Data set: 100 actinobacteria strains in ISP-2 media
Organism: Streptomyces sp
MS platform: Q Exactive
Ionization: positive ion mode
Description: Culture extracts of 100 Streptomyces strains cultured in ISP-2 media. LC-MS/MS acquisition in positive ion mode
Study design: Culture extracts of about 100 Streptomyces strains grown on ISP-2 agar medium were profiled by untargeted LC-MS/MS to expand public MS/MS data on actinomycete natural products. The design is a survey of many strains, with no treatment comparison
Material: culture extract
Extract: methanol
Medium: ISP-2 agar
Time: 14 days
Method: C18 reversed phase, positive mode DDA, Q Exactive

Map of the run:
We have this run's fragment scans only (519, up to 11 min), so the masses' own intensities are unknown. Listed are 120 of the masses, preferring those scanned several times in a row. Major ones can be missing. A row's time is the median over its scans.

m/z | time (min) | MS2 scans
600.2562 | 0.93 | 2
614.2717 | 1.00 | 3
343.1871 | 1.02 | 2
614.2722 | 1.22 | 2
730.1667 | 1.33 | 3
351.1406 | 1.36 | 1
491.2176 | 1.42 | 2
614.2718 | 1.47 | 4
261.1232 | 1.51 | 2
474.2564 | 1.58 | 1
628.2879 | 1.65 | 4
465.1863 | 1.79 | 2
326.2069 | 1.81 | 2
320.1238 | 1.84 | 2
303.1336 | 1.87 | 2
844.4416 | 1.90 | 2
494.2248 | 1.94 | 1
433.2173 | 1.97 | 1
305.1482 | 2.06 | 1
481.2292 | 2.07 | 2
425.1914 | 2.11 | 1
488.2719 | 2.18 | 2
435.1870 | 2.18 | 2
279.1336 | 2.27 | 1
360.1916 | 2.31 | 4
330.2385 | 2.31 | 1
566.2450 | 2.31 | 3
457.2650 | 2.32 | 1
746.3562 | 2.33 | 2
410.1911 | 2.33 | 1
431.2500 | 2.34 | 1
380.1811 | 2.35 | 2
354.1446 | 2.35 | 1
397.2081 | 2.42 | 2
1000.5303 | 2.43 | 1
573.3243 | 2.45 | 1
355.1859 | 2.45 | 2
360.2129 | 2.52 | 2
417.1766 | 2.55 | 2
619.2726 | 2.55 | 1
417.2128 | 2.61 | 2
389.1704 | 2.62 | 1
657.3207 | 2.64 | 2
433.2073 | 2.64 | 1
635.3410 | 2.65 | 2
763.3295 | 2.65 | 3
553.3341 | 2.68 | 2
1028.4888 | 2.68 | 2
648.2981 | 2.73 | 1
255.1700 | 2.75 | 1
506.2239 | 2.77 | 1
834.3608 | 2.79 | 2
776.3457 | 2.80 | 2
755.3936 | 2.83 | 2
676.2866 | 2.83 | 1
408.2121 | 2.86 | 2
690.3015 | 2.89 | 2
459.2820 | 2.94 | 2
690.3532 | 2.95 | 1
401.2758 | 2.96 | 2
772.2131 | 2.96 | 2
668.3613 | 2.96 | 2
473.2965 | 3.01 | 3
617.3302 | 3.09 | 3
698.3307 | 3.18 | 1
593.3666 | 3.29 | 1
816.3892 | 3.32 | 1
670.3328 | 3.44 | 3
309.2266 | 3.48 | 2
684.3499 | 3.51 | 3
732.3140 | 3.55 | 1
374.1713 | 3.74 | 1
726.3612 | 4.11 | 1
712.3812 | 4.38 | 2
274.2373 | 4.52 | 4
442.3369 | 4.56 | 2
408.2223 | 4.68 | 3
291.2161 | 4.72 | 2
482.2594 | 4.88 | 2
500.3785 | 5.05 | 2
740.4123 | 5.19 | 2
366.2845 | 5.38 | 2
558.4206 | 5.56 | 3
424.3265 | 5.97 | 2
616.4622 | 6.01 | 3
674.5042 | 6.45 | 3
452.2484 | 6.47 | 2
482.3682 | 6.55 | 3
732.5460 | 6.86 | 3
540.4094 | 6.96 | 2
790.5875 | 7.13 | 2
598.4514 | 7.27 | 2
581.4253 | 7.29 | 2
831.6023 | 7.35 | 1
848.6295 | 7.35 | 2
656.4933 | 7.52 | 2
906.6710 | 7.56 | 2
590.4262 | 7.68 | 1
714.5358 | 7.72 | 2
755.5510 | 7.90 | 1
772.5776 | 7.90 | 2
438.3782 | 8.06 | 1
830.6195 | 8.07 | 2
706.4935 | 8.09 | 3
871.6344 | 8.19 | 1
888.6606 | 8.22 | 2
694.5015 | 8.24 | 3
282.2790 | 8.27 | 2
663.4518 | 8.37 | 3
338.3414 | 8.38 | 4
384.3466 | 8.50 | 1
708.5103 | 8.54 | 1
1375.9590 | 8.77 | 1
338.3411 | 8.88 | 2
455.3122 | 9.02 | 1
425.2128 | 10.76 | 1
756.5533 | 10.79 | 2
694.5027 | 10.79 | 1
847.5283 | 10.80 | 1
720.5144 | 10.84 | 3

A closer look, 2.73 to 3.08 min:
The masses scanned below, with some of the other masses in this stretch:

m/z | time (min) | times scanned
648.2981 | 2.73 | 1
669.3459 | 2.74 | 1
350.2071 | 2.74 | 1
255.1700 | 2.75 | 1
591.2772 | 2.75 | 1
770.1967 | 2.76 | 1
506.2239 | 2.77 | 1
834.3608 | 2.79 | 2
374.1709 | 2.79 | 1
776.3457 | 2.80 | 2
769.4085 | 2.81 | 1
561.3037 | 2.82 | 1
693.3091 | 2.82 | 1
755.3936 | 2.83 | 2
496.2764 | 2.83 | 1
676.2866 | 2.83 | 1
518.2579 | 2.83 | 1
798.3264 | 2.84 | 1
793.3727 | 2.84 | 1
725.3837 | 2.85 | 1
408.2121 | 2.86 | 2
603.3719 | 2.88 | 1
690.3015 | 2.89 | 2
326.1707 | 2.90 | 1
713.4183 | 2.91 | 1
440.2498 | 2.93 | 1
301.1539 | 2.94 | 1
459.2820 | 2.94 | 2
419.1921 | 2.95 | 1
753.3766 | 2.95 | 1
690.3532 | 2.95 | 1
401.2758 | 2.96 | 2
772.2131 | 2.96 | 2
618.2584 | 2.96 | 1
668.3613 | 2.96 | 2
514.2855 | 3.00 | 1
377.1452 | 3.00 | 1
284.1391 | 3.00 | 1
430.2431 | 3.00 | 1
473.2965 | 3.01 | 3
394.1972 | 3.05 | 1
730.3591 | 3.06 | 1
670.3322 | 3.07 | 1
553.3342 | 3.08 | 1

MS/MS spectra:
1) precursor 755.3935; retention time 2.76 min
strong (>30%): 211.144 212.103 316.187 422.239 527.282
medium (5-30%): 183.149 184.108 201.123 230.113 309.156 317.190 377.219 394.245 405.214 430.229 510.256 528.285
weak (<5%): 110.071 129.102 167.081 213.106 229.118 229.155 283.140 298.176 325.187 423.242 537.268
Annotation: Ion C33H55N8O12+, likely [M+H]+ of C33H54N8O12; structure open. (p = 0.94).
Peaks:
  230.113 C9H16N3O4+
  212.103 C9H14N3O3+
  211.144 C11H19N2O2+
  201.123 C9H17N2O3+
  184.108 C8H14N3O2+
  183.149 C10H19N2O+
  129.102 C6H13N2O+

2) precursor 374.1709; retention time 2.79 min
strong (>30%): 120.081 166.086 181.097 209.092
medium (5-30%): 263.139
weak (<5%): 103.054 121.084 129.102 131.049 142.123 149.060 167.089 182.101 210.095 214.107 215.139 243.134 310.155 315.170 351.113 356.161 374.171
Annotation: Ion C19H24N3O5+, likely [M+H]+ of C19H23N3O5; structure open. (p = 0.76).
Peaks:
  374.171 C19H24N3O5+ (precursor)
  263.139 C14H19N2O3+
  209.092 C10H13N2O3+
  181.097 C9H13N2O2+
  166.086 C9H12NO2+
  120.081 C8H10N+
Possible structures for C19H23N3O5 [M+H]+ (probability):
  O=C1CCC(C(=O)N2CCCC2C(=O)NC(Cc2ccccc2)C(=O)O)N1 (in silico) (12%)
  O=C1CCC(C(=O)NC(Cc2ccccc2)C(=O)N2CCCC2C(=O)O)N1 (5%)
  something else (83%)

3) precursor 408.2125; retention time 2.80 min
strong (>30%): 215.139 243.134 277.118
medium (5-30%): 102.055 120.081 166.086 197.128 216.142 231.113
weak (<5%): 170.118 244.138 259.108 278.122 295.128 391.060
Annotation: Ion C20H30N3O6+, likely [M+H]+ of C20H29N3O6; structure open. (p = 1.00).
Peaks:
  277.118 C14H17N2O4+
  243.134 C11H19N2O4+
  231.113 C13H15N2O2+
  215.139 C10H19N2O3+
  197.128 C10H17N2O2+
  166.086 C9H12NO2+
  120.081 C8H10N+
  102.055 C4H8NO2+

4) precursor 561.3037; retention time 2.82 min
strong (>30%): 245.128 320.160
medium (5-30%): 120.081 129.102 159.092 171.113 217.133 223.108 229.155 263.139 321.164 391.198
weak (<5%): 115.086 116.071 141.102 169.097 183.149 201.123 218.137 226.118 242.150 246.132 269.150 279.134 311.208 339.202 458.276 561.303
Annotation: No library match. No confident formula. Low-mass fragments fit 159.092 C10H11N2+, 120.081 C8H10N+.

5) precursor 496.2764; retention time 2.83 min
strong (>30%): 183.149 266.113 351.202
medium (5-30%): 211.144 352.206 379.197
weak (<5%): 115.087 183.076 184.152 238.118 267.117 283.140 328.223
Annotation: Ion C23H38N5O7+, likely [M+H]+ of C23H37N5O7; structure open. (p = 0.99).
Peaks:
  379.197 C18H27N4O5+
  351.202 C17H27N4O4+
  328.223 C16H30N3O4+
  266.113 C12H16N3O4+
  238.118 C11H16N3O3+
  211.144 C11H19N2O2+
  183.149 C10H19N2O+
Possible structures for C23H37N5O7 [M+H]+ (probability):
  CCC(C)C(NC(=O)C1CCCN1C(=O)CNC(=O)C1CCC(=O)N1)C(=O)NC(C(=O)O)C(C)C (in silico) (15%)
  CC(C)CC(NC(=O)C1CCCN1C(=O)CNC(=O)C1CCC(=O)N1)C(=O)NC(C(=O)O)C(C)C (in silico) (4%)
  something else (81%)

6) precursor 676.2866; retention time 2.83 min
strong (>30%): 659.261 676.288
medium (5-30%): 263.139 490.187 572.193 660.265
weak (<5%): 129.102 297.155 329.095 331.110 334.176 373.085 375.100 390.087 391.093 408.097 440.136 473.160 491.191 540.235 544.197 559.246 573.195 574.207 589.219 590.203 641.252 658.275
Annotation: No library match. Tentative formulas, best first: C36H42N3O10+ 0.31. Neutral losses: NH3 to 659.261, H2O to 658.275.

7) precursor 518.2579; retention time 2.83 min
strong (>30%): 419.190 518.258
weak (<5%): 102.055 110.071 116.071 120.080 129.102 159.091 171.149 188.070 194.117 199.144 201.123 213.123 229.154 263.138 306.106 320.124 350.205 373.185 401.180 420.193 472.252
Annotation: Elutes with scan 5, and the two masses fit one molecule, C23H37N5O7, as [M+H]+ there and [M+Na]+ here. That would make the ion C23H37N5NaO7+.
Peaks:
  518.258 C23H37N5NaO7+ (precursor)
  419.190 C18H28N4NaO6+ (C5H9NO lost)
  401.180 C18H26N4NaO5+
  373.185 C17H26N4NaO4+
  320.124 C15H18N3O5+
  213.123 C10H17N2O3+
  129.102 C6H13N2O+
Possible structures for C23H37N5O7 [M+Na]+ (probability):
  CC(C)CC(NC(=O)C1CCCN1C(=O)CNC(=O)C1CCC(=O)N1)C(=O)NC(C(=O)O)C(C)C (in silico) (6%)
  CCC(C)C(NC(=O)C1CCCN1C(=O)CNC(=O)C1CCC(=O)N1)C(=O)NC(C(=O)O)C(C)C (in silico) (6%)
  something else (88%)

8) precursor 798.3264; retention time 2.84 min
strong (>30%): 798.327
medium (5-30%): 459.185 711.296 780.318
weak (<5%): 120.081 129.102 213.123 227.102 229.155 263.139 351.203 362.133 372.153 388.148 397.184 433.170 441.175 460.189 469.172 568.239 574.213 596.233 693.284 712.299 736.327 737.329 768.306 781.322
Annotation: Ion C35H49N7NaO13+, likely [M+Na]+ of C35H49N7O13; structure open. (p = 0.89). Likely class: Polypeptides. Another ion of the same compound would help confirm this.
Peaks:
  798.327 C35H49N7NaO13+ (precursor)
  780.318 C35H47N7NaO12+ (H2O lost)
  736.327 C34H47N7NaO10+ (CH2O3 lost)
  263.139 C14H19N2O3+
  213.123 C10H17N2O3+
  129.102 C6H13N2O+
  120.081 C8H10N+

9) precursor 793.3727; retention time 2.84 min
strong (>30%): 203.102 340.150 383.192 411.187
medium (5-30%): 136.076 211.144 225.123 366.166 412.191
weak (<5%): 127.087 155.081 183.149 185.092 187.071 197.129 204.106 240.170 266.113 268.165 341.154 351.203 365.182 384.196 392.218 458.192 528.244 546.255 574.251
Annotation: Appears at about the same time as scan 8, and the two masses fit one molecule, C35H49N7O13, as [M+Na]+ there and [M+NH4]+ here. The ion is then C35H53N8O13+.
Peaks:
  225.123 C11H17N2O3+
  211.144 C11H19N2O2+
  203.102 C8H15N2O4+
  197.129 C10H17N2O2+
  183.149 C10H19N2O+
  136.076 C8H10NO+

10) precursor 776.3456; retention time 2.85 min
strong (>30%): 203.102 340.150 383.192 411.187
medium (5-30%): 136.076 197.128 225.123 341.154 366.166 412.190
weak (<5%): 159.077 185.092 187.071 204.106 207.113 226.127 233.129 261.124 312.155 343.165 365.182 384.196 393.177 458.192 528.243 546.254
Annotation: Appears at about the same time as scan 8, and the two masses fit one molecule, C35H49N7O13, as [M+Na]+ there and [M+H]+ here. So this ion is probably C35H50N7O13+.
Peaks:
  225.123 C11H17N2O3+
  203.102 C8H15N2O4+
  197.128 C10H17N2O2+
  136.076 C8H10NO+
Possible structures for C35H49N7O13 [M+H]+ (probability):
  CC(C)CC(NC(=O)C1CCC(=O)N1)C(=O)NC(CC(=O)O)C(=O)NC(C)C(=O)NC(Cc1ccc(O)cc1)C(=O)N1CCCC1C(=O)NC(CO)C(=O)O (in silico) (10%)
  something else (90%)

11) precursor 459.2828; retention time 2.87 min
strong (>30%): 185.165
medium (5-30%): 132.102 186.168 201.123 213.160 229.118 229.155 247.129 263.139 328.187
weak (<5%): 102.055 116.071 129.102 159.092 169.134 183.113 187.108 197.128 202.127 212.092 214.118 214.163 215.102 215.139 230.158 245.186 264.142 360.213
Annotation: Ion C21H39N4O7+, likely [M+H]+ of C21H38N4O7; structure open. (p = 0.99). Likely class: Polypeptides.
Peaks:
  328.187 C15H26N3O5+
  247.129 C10H19N2O5+
  229.155 C11H21N2O3+
  229.118 C10H17N2O4+
  213.160 C11H21N2O2+
  201.123 C9H17N2O3+
  185.165 C10H21N2O+
  132.102 C6H14NO2+

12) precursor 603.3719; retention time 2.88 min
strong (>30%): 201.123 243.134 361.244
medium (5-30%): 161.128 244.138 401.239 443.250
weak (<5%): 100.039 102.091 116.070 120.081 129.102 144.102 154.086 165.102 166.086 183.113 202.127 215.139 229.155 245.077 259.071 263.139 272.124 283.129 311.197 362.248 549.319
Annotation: Likely CC(=O)NCCCCCN(O)C(=O)CCC(=O)NCCCCCN(O)C(=O)CCC(=O)NCCCCCN(O)C(C)=O or a close isomer (C27H50N6O9, [M+H]+). (p = 0.73). Likely class: Fatty Acyls.
Peaks:
  443.250 C20H35N4O7+
  401.239 C18H33N4O6+
  361.244 C16H33N4O5+
  243.134 C11H19N2O4+
  229.155 C11H21N2O3+
  201.123 C9H17N2O3+
  161.128 C7H17N2O2+
Possible structures for C27H50N6O9 [M+H]+ (probability):
  CC(=O)NCCCCCN(O)C(=O)CCC(=O)NCCCCCN(O)C(=O)CCC(=O)NCCCCCN(O)C(C)=O (19%)
  something else (81%)

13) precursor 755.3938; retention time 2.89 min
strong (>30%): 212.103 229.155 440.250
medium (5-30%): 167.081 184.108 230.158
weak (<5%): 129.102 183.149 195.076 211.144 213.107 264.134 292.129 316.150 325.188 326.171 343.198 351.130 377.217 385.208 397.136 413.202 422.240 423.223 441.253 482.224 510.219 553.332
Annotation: Ion C33H55N8O12+, likely [M+H]+ of C33H54N8O12; structure open. (p = 0.94).
Peaks:
  229.155 C11H21N2O3+
  212.103 C9H14N3O3+
  195.076 C9H11N2O3+
  184.108 C8H14N3O2+
  167.081 C8H11N2O2+

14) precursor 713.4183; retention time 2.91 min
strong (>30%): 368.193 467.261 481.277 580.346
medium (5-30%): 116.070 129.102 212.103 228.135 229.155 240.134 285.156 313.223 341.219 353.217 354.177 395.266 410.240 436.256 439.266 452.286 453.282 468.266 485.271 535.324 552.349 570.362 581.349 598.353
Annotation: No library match. No confident formula. Low-mass fragments fit 116.070 C5H10NO2+.

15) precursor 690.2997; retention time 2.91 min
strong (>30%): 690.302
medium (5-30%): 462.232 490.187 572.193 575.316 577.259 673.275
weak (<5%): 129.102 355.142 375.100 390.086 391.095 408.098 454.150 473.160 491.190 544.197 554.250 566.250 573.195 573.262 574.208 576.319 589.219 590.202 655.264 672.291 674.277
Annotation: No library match. No confident formula. Neutral losses: NH3 to 673.275, H2O to 672.291.

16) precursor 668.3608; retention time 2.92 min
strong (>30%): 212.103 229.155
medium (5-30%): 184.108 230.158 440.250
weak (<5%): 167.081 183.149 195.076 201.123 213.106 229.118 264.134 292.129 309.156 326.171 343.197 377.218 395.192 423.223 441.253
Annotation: Ion C30H50N7O10+, likely [M+H]+ of C30H49N7O10; structure open. (p = 1.00). Likely class: Peptidomimetics.
Peaks:
  229.155 C11H21N2O3+
  212.103 C9H14N3O3+
  195.076 C9H11N2O3+
  184.108 C8H14N3O2+

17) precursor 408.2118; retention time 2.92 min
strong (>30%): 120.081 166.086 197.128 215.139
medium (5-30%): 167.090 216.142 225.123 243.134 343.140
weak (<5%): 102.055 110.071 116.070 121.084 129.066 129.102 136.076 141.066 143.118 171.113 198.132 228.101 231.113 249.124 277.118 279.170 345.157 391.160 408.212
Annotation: [M+H]+ of C20H29N3O6; a weak lead is Glu-Leu-Phe, CC(C)CC(NC(=O)C(N)CCC(=O)O)C(=O)NC(Cc1ccccc1)C(=O)O or something close to it. (p = 0.52). Likely class: Polypeptides.
Peaks:
  408.212 C20H30N3O6+ (precursor)
  279.170 C15H23N2O3+
  243.134 C11H19N2O4+
  225.123 C11H17N2O3+
  215.139 C10H19N2O3+
  197.128 C10H17N2O2+
  166.086 C9H12NO2+
  120.081 C8H10N+
Possible structures for C20H29N3O6 [M+H]+ (probability):
  Glu-Leu-Phe, CC(C)CC(NC(=O)C(N)CCC(=O)O)C(=O)NC(Cc1ccccc1)C(=O)O (27%)
  something else (73%)

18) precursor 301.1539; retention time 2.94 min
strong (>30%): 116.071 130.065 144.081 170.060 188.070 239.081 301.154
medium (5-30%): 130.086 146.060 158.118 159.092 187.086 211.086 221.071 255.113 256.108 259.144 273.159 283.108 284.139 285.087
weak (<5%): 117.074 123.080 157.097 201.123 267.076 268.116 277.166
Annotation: Ion C17H21N2O3+, likely [M+H]+ of C17H20N2O3; structure open. (p = 0.83).
Peaks:
  301.154 C17H21N2O3+ (precursor)
  273.159 C16H21N2O2+ (CO lost)
  259.144 C15H19N2O2+ (C2H2O lost)
  255.113 C15H15N2O2+ (C2H6O lost)
  239.081 C14H11N2O2+
  221.071 C14H9N2O+
  211.086 C13H11N2O+ (C4H10O2 lost)
  201.123 C9H17N2O3+
  188.070 C11H10NO2+
  187.086 C11H11N2O+
  170.060 C11H8NO+
  159.092 C10H11N2+
  158.118 C8H16NO2+
  157.097 C7H13N2O2+
  146.060 C9H8NO+
  144.081 C10H10N+
  130.086 C6H12NO2+
  130.065 C9H8N+
  116.071 C5H10NO2+
Possible structures for C17H20N2O3 [M+H]+ (probability):
  2-(hex-3-enoylamino)-3-(1H-indol-3-yl)propanoic acid, CCC=CCC(=O)NC(Cc1c[nH]c2ccccc12)C(=O)O (6%)
  O=C(CCC1CC1)NC(Cc1c[nH]c2ccccc12)C(=O)O (4%)
  something else (90%)

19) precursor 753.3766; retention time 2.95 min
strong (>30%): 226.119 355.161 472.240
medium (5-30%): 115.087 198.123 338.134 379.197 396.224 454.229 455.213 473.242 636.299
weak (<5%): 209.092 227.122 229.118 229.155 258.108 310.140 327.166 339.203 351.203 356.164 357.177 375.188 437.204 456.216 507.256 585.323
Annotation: Ion formula probably C33H53N8O12+. (p = 0.80).
Peaks:
  226.119 C10H16N3O3+
  198.123 C9H16N3O2+
  115.087 C5H11N2O+

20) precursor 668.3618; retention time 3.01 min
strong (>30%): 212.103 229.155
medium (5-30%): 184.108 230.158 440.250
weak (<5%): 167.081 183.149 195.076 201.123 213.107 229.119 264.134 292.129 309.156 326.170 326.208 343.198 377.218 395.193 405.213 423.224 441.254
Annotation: Ion C30H50N7O10+, likely [M+H]+ of C30H49N7O10; structure open. (p = 1.00). Likely class: Peptidomimetics.
Peaks:
  229.155 C11H21N2O3+
  212.103 C9H14N3O3+
  195.076 C9H11N2O3+
  184.108 C8H14N3O2+

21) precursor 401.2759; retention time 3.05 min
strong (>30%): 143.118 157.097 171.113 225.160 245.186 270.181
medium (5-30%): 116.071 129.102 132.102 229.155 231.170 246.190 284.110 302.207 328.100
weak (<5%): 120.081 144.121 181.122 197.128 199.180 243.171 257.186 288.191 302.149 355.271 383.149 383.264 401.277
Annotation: Ion C19H37N4O5+, likely [M+H]+ of C19H36N4O5; structure open. (p = 0.97). Likely class: Polypeptides.
Peaks:
  401.277 C19H37N4O5+ (precursor)
  302.207 C14H28N3O4+ (C5H9NO lost)
  270.181 C13H24N3O3+
  245.186 C12H25N2O3+
  231.170 C11H23N2O3+
  229.155 C11H21N2O3+
  225.160 C12H21N2O2+
  199.180 C11H23N2O+
  171.113 C8H15N2O2+
  157.097 C7H13N2O2+
  143.118 C7H15N2O+
  132.102 C6H14NO2+
  129.102 C6H13N2O+
  116.071 C5H10NO2+

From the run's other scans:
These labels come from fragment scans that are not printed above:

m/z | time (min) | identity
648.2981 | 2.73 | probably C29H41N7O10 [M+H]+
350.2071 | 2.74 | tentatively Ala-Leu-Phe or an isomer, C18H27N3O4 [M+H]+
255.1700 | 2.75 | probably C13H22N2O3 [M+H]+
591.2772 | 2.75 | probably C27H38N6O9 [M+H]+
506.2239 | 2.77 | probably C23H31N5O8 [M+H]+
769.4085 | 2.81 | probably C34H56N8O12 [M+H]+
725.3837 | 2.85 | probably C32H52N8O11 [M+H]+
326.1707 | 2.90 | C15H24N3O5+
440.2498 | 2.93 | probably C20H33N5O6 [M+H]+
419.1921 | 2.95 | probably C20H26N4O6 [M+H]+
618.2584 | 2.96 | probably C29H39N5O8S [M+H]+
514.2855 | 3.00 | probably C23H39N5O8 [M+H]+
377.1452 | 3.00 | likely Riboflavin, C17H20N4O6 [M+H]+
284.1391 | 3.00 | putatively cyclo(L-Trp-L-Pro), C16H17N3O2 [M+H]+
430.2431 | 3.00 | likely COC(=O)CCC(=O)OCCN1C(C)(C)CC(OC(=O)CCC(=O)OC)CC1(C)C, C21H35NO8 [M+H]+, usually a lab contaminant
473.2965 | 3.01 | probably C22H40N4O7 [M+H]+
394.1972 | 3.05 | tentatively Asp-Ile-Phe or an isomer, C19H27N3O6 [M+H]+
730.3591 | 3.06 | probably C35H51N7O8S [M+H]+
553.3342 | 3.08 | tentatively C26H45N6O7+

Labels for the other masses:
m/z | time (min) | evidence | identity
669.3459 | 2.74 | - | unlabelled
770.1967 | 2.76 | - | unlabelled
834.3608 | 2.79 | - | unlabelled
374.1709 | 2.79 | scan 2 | probably C19H23N3O5 [M+H]+
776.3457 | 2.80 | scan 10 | probably C35H49N7O13 [M+H]+
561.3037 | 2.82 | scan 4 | unlabelled
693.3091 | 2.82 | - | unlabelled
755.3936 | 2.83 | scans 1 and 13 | probably C33H54N8O12 [M+H]+
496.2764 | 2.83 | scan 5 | probably C23H37N5O7 [M+H]+
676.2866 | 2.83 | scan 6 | unlabelled
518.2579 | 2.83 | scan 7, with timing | probably [M+Na]+ of the molecule that gives 496.2764 (C23H37N5O7)
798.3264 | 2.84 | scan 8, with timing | probably [M+Na]+ of the molecule that gives 776.3457 (C35H49N7O13)
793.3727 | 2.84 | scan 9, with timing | probably [M+NH4]+ of the molecule that gives 776.3457 (C35H49N7O13)
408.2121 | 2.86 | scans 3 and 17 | tentatively Glu-Leu-Phe or an isomer, C20H29N3O6 [M+H]+
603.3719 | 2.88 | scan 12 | likely CC(=O)NCCCCCN(O)C(=O)CCC(=O)NCCCCCN(O)C(=O)CCC(=O)NCCCCCN(O)C(C)=O or an isomer, C27H50N6O9 [M+H]+
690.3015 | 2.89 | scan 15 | unlabelled
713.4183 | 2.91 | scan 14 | unlabelled
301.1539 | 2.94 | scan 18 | probably C17H20N2O3 [M+H]+
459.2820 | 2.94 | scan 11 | probably C21H38N4O7 [M+H]+
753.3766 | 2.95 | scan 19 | tentatively C33H53N8O12+
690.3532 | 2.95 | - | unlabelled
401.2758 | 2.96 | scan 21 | probably C19H36N4O5 [M+H]+
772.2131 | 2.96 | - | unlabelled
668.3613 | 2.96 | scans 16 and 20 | probably C30H49N7O10 [M+H]+
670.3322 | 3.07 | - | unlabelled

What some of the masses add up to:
- At 2.80 min, 3 masses probably come from one molecule, C35H49N7O13: 776.3457 [M+H]+, 798.3264 [M+Na]+ and 793.3727 [M+NH4]+.
- At 2.83 min, 2 masses probably come from one molecule, C23H37N5O7: 496.2764 [M+H]+ and 518.2579 [M+Na]+.